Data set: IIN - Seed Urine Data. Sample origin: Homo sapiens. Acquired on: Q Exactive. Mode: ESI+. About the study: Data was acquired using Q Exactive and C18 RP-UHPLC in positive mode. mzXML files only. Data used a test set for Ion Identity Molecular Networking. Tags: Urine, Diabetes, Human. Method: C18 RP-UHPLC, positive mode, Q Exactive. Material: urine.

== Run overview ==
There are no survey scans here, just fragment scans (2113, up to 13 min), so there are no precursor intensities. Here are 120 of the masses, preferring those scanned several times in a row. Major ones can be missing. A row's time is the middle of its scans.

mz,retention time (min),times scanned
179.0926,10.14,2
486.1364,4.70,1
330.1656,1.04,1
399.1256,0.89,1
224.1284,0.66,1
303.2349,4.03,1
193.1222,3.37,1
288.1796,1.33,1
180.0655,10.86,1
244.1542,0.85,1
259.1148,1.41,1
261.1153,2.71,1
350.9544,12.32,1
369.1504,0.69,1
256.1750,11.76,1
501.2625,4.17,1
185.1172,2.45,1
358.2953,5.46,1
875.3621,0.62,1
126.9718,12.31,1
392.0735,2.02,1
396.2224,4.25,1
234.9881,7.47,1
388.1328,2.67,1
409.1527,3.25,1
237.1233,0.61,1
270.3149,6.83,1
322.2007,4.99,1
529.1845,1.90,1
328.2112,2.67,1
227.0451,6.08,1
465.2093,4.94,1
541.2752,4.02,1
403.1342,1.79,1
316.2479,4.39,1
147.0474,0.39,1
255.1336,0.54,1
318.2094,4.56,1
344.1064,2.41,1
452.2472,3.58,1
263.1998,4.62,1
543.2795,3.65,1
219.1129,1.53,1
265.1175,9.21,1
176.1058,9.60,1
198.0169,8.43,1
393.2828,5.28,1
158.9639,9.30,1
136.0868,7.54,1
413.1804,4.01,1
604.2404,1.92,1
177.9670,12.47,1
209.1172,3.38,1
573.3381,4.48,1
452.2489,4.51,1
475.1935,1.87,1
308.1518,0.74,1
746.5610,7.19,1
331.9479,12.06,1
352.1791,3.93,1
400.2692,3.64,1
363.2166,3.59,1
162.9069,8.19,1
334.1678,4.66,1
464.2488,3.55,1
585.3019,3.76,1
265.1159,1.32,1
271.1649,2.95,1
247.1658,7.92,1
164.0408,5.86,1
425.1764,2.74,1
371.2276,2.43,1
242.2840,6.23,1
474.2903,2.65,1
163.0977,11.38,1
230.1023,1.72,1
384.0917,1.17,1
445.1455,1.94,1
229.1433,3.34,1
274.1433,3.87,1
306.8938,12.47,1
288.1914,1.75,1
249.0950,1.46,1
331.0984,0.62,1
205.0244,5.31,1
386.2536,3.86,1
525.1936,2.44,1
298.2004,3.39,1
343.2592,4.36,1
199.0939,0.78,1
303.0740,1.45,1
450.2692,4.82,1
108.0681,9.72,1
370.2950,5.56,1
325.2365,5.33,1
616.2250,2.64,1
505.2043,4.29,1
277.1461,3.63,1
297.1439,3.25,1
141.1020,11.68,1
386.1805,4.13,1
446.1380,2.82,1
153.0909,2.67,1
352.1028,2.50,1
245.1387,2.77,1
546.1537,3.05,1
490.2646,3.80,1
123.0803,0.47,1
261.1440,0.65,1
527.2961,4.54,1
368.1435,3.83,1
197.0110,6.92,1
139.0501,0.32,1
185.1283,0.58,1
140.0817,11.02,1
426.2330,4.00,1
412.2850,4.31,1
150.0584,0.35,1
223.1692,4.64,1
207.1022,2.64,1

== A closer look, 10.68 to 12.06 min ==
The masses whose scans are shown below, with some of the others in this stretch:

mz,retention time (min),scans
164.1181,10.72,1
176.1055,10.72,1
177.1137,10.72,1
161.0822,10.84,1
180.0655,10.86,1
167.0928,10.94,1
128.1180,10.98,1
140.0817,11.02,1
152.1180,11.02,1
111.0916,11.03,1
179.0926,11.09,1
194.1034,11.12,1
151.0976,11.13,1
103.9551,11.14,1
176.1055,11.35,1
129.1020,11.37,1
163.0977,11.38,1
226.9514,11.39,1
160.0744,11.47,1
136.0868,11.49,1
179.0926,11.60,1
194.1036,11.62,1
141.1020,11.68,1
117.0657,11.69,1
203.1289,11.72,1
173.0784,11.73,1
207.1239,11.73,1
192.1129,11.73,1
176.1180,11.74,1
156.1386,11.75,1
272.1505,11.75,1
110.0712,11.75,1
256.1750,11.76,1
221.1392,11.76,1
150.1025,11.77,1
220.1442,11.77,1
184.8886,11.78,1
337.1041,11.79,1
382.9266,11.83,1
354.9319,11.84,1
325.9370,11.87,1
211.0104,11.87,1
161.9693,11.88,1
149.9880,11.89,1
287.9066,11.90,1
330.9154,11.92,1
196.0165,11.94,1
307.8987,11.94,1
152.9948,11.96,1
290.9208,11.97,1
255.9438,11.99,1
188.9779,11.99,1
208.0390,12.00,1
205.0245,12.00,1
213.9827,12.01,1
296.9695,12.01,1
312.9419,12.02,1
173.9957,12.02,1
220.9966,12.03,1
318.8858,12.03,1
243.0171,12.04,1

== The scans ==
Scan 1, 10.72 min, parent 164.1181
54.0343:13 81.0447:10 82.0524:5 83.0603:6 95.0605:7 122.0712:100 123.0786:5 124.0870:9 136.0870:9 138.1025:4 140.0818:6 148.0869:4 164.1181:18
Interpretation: Composition C9H14N3+; not identified further. Confidence 0.93.
Fragment ions: m/z 164.1181 C9H14N3+ precursor; m/z 148.0869 C8H10N3+ loss of CH4; m/z 138.1025 C7H12N3+ loss of C2H2; m/z 136.0870 C7H10N3+ loss of C2H4; m/z 124.0870 C6H10N3+ loss of C3H4; m/z 122.0712 C6H8N3+ loss of C3H6; m/z 95.0605 C5H7N2+ loss of C4H7N; m/z 83.0603 C4H7N2+ loss of C5H7N; m/z 81.0447 C4H5N2+ loss of C5H9N; m/z 54.0343 C3H4N+

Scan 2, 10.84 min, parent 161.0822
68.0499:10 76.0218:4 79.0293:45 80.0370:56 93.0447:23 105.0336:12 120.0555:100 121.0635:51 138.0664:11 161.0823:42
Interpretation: Composition C8H9N4+; not identified further. Confidence 1.00.
Fragment ions: m/z 161.0823 C8H9N4+ precursor; m/z 121.0635 C6H7N3+•; m/z 120.0555 C6H6N3+ loss of C2H3N; m/z 93.0447 C5H5N2+ loss of C3H4N2; m/z 80.0370 C4H4N2+•; m/z 79.0293 C4H3N2+ loss of C4H6N2; m/z 68.0499 C4H6N+ loss of C4H3N3

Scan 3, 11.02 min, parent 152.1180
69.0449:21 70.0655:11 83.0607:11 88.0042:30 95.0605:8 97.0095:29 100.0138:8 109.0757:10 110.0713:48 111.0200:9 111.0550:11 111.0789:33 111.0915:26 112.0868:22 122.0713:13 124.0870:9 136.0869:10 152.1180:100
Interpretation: Composition C8H14N3+; not identified further. Confidence 0.99.
Fragment ions: m/z 152.1180 C8H14N3+ precursor; m/z 136.0869 C7H10N3+ loss of CH4; m/z 124.0870 C6H10N3+ loss of C2H4; m/z 122.0713 C6H8N3+ loss of C2H6; m/z 112.0868 C5H10N3+ loss of C3H4; m/z 111.0915 C6H11N2+ loss of C2H3N; m/z 110.0713 C5H8N3+ loss of C3H6; m/z 109.0757 C6H9N2+ loss of C2H5N; m/z 95.0605 C5H7N2+ loss of C3H7N; m/z 83.0607 C4H7N2+ loss of C4H7N; m/z 70.0655 C4H8N+ loss of C4H6N2; m/z 69.0449 C3H5N2+ loss of C5H9N

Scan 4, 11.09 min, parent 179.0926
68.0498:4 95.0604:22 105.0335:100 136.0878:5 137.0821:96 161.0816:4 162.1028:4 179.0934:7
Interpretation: Tentative composition C8H11N4O+. Confidence 0.82.
Fragment ions: m/z 179.0934 C8H11N4O+ precursor; m/z 161.0816 C8H9N4+ loss of H2O; m/z 137.0821 C6H9N4+ loss of C2H2O; m/z 136.0878 C7H10N3+ loss of HNCO; m/z 95.0604 C5H7N2+ loss of C3H4N2O; m/z 68.0498 C4H6N+

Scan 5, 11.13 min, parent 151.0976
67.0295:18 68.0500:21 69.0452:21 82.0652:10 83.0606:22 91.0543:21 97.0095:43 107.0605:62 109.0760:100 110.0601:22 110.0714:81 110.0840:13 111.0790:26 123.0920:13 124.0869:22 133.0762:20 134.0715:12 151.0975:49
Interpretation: Composition C7H11N4+; not identified further. Confidence 0.99.
Fragment ions: m/z 151.0975 C7H11N4+ precursor; m/z 134.0715 C7H8N3+ loss of NH3; m/z 124.0869 C6H10N3+ loss of HCN; m/z 110.0714 C5H8N3+ loss of C2H3N; m/z 109.0760 C6H9N2+ loss of CH2N2; m/z 107.0605 C6H7N2+ loss of CH4N2; m/z 83.0606 C4H7N2+ loss of C3H4N2; m/z 82.0652 C5H8N+ loss of C2H3N3; m/z 69.0452 C3H5N2+ loss of C4H6N2; m/z 68.0500 C4H6N+ loss of C3H5N3; m/z 67.0295 C3H3N2+ loss of C4H8N2

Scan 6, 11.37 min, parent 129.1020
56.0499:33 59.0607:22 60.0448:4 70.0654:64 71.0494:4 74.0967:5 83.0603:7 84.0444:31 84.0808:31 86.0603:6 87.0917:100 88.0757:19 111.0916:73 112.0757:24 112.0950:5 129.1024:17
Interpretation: Ion C6H13N2O+, likely [M+H]+ of C6H12N2O; structure open. Confidence 0.89.
Fragment ions: m/z 129.1024 C6H13N2O+ precursor; m/z 112.0757 C6H10NO+ loss of NH3; m/z 111.0916 C6H11N2+ loss of H2O; m/z 88.0757 C4H10NO+ loss of C2H3N; m/z 87.0917 C4H11N2+ loss of C2H2O; m/z 86.0603 C4H8NO+ loss of C2H5N; m/z 84.0808 C5H10N+ loss of CH3NO; m/z 84.0444 C4H6NO+ loss of C2H7N; m/z 83.0603 C4H7N2+ loss of C2H6O; m/z 74.0967 C4H12N+ loss of C2HNO; m/z 71.0494 C4H7O+ loss of C2H6N2; m/z 70.0654 C4H8N+ loss of C2H5NO; m/z 60.0448 C2H6NO+ loss of C4H7N; m/z 59.0607 C2H7N2+ loss of C4H6O; m/z 56.0499 C3H6N+ loss of C3H7NO

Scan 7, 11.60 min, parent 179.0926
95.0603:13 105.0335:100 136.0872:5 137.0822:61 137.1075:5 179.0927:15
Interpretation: Tentative composition C8H11N4O+. Confidence 0.82.
Fragment ions: m/z 179.0927 C8H11N4O+ precursor; m/z 137.0822 C6H9N4+ loss of C2H2O; m/z 136.0872 C7H10N3+ loss of HNCO; m/z 95.0603 C5H7N2+ loss of C3H4N2O

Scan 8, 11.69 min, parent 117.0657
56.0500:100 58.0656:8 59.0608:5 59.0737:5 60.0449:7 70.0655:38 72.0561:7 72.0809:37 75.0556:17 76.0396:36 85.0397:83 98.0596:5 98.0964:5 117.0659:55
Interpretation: Composition C4H9N2O2+; not identified further. Confidence 1.00.
Fragment ions: m/z 117.0659 C4H9N2O2+ precursor; m/z 85.0397 C3H5N2O+ loss of CH4O; m/z 76.0396 C2H6NO2+ loss of C2H3N; m/z 75.0556 C2H7N2O+ loss of C2H2O; m/z 60.0449 C2H6NO+ loss of C2H3NO; m/z 59.0608 C2H7N2+ loss of C2H2O2; m/z 58.0656 C3H8N+ loss of CHNO2; m/z 56.0500 C3H6N+ loss of CH3NO2

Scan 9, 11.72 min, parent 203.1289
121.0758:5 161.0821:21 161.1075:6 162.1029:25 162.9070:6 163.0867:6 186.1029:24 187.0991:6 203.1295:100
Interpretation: Composition C11H15N4+; not identified further. Confidence 0.97.
Fragment ions: m/z 203.1295 C11H15N4+ precursor; m/z 186.1029 C11H12N3+ loss of NH3; m/z 162.1029 C9H12N3+ loss of C2H3N; m/z 161.1075 C10H13N2+ loss of CH2N2; m/z 161.0821 C8H9N4+ loss of C3H6; m/z 121.0758 C7H9N2+ loss of C4H6N2

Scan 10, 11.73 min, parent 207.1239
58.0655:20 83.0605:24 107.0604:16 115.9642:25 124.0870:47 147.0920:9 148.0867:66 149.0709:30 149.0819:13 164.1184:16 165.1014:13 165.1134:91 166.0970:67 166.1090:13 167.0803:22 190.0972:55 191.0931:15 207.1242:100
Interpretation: Composition C10H15N4O+; not identified further. Confidence 0.99.
Fragment ions: m/z 207.1242 C10H15N4O+ precursor; m/z 191.0931 C9H11N4O+ loss of CH4; m/z 190.0972 C10H12N3O+ loss of NH3; m/z 166.0970 C8H12N3O+ loss of C2H3N; m/z 165.1134 C8H13N4+ loss of C2H2O; m/z 165.1014 C9H13N2O+ loss of CH2N2; m/z 164.1184 C9H14N3+ loss of HNCO; m/z 149.0819 C7H9N4+ loss of C3H6O; m/z 149.0709 C8H9N2O+ loss of C2H6N2; m/z 148.0867 C8H10N3+ loss of C2H5NO; m/z 147.0920 C9H11N2+ loss of CH4N2O; m/z 124.0870 C6H10N3+ loss of C4H5NO; m/z 107.0604 C6H7N2+; m/z 83.0605 C4H7N2+; m/z 58.0655 C3H8N+

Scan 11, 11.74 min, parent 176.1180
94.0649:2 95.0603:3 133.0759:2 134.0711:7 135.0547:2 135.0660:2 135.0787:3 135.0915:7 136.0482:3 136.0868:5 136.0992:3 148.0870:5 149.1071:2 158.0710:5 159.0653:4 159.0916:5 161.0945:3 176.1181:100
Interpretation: Composition C10H14N3+; not identified further. Confidence 0.99.
Fragment ions: m/z 176.1181 C10H14N3+ precursor; m/z 161.0945 C9H11N3+•; m/z 159.0916 C10H11N2+ loss of NH3; m/z 149.1071 C9H13N2+ loss of HCN; m/z 148.0870 C8H10N3+ loss of C2H4; m/z 136.0992 C8H12N2+•; m/z 136.0868 C7H10N3+ loss of C3H4; m/z 135.0915 C8H11N2+ loss of C2H3N; m/z 135.0787 C7H9N3+•; m/z 134.0711 C7H8N3+ loss of C3H6; m/z 133.0759 C8H9N2+ loss of C2H5N; m/z 95.0603 C5H7N2+ loss of C5H7N; m/z 94.0649 C6H8N+ loss of C4H6N2

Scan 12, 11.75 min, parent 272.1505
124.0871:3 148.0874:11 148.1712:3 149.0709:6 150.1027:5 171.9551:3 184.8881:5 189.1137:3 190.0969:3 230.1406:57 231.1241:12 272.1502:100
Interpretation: Composition C14H18N5O+; not identified further. Another ion of the same compound would help confirm this. Confidence 0.97.
Fragment ions: m/z 272.1502 C14H18N5O+ precursor; m/z 231.1241 C12H15N4O+ loss of C2H3N; m/z 230.1406 C12H16N5+ loss of C2H2O; m/z 190.0969 C10H12N3O+ loss of C4H6N2; m/z 189.1137 C10H13N4+ loss of C4H5NO; m/z 150.1027 C8H12N3+; m/z 149.0709 C8H9N2O+; m/z 148.0874 C8H10N3+; m/z 124.0871 C6H10N3+

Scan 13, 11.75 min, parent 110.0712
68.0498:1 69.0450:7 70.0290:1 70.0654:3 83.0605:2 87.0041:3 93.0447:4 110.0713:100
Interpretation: Composition C5H8N3+; not identified further. Confidence 1.00.
Fragment ions: m/z 110.0713 C5H8N3+ precursor; m/z 93.0447 C5H5N2+ loss of NH3; m/z 83.0605 C4H7N2+ loss of HCN; m/z 70.0654 C4H8N+ loss of CN2; m/z 69.0450 C3H5N2+ loss of C2H3N; m/z 68.0498 C4H6N+ loss of CH2N2

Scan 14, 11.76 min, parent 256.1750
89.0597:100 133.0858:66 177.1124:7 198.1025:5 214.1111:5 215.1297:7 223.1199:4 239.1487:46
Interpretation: [M+NH4]+ of C10H22O6: pentaethylene glycol, OCCOCCOCCOCCOCCO. Confidence 0.90.
Fragment ions: m/z 239.1487 C10H23O6+ loss of NH3; m/z 177.1124 C8H17O4+ (piece *CCOCCOCCOCCO); m/z 133.0858 C6H13O3+ (piece *CCOCCOCCO); m/z 89.0597 C4H9O2+ (piece *CCOCCO)
Possible structures for C10H22O6 [M+NH4]+ (probability): pentaethylene glycol, OCCOCCOCCOCCOCCO: 0.90; not listed: 0.10

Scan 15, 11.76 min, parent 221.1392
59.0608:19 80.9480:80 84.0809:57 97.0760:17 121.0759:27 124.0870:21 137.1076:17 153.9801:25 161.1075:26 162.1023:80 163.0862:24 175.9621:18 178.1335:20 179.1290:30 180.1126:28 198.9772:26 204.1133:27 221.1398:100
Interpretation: Composition C11H17N4O+; not identified further. Another ion of the same compound would help confirm this. Confidence 0.91.
Fragment ions: m/z 221.1398 C11H17N4O+ precursor; m/z 204.1133 C11H14N3O+ loss of NH3; m/z 180.1126 C9H14N3O+ loss of C2H3N; m/z 179.1290 C9H15N4+ loss of C2H2O; m/z 178.1335 C10H16N3+ loss of HNCO; m/z 163.0862 C9H11N2O+ loss of C2H6N2; m/z 162.1023 C9H12N3+ loss of C2H5NO; m/z 161.1075 C10H13N2+ loss of CH4N2O; m/z 137.1076 C8H13N2+ loss of C3H4N2O; m/z 124.0870 C6H10N3+ loss of C5H7NO; m/z 121.0759 C7H9N2+; m/z 97.0760 C5H9N2+; m/z 84.0809 C5H10N+; m/z 59.0608 C2H7N2+

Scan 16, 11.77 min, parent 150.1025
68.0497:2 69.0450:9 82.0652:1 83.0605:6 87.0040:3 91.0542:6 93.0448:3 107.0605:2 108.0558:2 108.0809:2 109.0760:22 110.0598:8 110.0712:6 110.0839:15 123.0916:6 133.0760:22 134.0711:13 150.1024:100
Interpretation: Composition C8H12N3+; not identified further. Confidence 1.00.
Fragment ions: m/z 150.1024 C8H12N3+ precursor; m/z 134.0711 C7H8N3+ loss of CH4; m/z 133.0760 C8H9N2+ loss of NH3; m/z 123.0916 C7H11N2+ loss of HCN; m/z 110.0712 C5H8N3+ loss of C3H4; m/z 109.0760 C6H9N2+ loss of C2H3N; m/z 108.0809 C7H10N+ loss of CH2N2; m/z 108.0558 C5H6N3+ loss of C3H6; m/z 107.0605 C6H7N2+ loss of C2H5N; m/z 93.0448 C5H5N2+ loss of C3H7N; m/z 91.0542 C7H7+ loss of CH5N3; m/z 83.0605 C4H7N2+ loss of C4H5N; m/z 82.0652 C5H8N+ loss of C3H4N2; m/z 69.0450 C3H5N2+ loss of C5H7N; m/z 68.0497 C4H6N+ loss of C4H6N2

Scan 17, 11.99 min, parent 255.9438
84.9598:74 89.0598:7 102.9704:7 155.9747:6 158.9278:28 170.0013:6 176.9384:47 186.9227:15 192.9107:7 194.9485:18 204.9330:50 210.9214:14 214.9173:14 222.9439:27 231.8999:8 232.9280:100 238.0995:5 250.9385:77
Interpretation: Reads as inorganic or metal-containing ion. Confidence 0.80.

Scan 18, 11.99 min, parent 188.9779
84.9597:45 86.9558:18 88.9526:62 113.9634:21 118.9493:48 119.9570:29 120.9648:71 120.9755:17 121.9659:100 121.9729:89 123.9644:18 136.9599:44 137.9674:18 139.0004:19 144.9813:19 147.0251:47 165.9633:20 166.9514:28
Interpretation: Reads as inorganic or metal-containing ion. Confidence 0.80.

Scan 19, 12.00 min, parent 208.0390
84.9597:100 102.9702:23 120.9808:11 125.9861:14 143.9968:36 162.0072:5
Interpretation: Probably not a sample metabolite as such: calcium adduct ion, CaC7H10N3O2+. Confidence 0.80.

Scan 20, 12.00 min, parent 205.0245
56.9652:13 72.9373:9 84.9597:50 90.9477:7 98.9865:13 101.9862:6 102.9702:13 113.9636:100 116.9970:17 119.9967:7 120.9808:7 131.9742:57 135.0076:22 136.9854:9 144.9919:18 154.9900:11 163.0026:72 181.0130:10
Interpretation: Reads as inorganic or metal-containing ion. Confidence 0.80.

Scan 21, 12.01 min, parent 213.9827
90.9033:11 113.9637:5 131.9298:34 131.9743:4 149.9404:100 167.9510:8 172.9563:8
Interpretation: Reads as inorganic or metal-containing ion. Confidence 0.80.

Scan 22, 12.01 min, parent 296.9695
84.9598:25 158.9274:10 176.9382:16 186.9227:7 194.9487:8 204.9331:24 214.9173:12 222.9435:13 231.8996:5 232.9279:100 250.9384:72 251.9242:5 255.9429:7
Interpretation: Reads as inorganic or metal-containing ion. Confidence 0.80.

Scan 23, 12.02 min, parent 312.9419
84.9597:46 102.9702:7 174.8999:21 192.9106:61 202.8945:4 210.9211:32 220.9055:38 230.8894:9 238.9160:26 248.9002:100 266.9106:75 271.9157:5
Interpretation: Reads as inorganic or metal-containing ion. Confidence 0.80.

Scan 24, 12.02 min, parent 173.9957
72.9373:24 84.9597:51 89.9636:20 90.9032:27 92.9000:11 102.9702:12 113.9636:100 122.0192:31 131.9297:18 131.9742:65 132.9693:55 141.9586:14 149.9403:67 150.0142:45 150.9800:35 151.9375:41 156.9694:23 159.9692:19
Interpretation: Reads as inorganic or metal-containing ion. Confidence 0.80.

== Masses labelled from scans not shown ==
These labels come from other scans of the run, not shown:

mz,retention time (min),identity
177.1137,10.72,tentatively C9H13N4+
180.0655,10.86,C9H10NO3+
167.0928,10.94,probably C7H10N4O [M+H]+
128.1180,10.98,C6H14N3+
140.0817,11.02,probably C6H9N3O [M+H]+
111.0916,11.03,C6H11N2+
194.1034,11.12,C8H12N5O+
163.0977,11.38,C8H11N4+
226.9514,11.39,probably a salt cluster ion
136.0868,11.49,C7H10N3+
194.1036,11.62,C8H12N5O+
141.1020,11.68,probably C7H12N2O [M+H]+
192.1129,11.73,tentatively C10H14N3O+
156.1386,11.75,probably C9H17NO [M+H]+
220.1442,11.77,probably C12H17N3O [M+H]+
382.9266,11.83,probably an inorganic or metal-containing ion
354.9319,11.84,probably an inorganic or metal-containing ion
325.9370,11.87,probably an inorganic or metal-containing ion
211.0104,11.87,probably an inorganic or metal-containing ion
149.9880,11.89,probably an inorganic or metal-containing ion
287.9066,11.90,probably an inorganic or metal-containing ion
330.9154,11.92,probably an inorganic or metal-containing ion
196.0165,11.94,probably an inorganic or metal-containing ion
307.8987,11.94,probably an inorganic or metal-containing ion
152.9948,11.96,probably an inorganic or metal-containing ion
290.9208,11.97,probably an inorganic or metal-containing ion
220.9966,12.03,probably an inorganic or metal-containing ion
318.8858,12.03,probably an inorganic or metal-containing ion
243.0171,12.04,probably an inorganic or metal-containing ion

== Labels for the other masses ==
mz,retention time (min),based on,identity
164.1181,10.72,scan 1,C9H14N3+
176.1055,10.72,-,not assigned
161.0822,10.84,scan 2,C8H9N4+
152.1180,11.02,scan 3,C8H14N3+
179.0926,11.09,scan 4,tentatively C8H11N4O+
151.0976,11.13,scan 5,C7H11N4+
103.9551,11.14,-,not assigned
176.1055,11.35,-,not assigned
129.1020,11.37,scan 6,probably C6H12N2O [M+H]+
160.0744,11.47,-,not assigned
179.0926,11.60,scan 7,tentatively C8H11N4O+
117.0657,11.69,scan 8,C4H9N2O2+
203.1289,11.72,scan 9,C11H15N4+
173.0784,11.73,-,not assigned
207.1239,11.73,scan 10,C10H15N4O+
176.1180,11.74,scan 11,C10H14N3+
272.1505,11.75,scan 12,probably C14H18N5O+
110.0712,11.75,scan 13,C5H8N3+
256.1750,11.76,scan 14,"pentaethylene glycol, C10H22O6 [M+NH4]+, usually a lab contaminant"
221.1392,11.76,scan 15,probably C11H17N4O+
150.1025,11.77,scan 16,C8H12N3+
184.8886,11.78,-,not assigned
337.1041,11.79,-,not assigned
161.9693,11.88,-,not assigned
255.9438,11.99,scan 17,probably an inorganic or metal-containing ion
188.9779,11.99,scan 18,probably an inorganic or metal-containing ion
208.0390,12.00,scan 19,probably a calcium adduct ion
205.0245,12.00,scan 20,probably an inorganic or metal-containing ion
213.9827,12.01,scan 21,probably an inorganic or metal-containing ion
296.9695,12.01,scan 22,probably an inorganic or metal-containing ion
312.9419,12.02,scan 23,probably an inorganic or metal-containing ion
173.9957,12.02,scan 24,probably an inorganic or metal-containing ion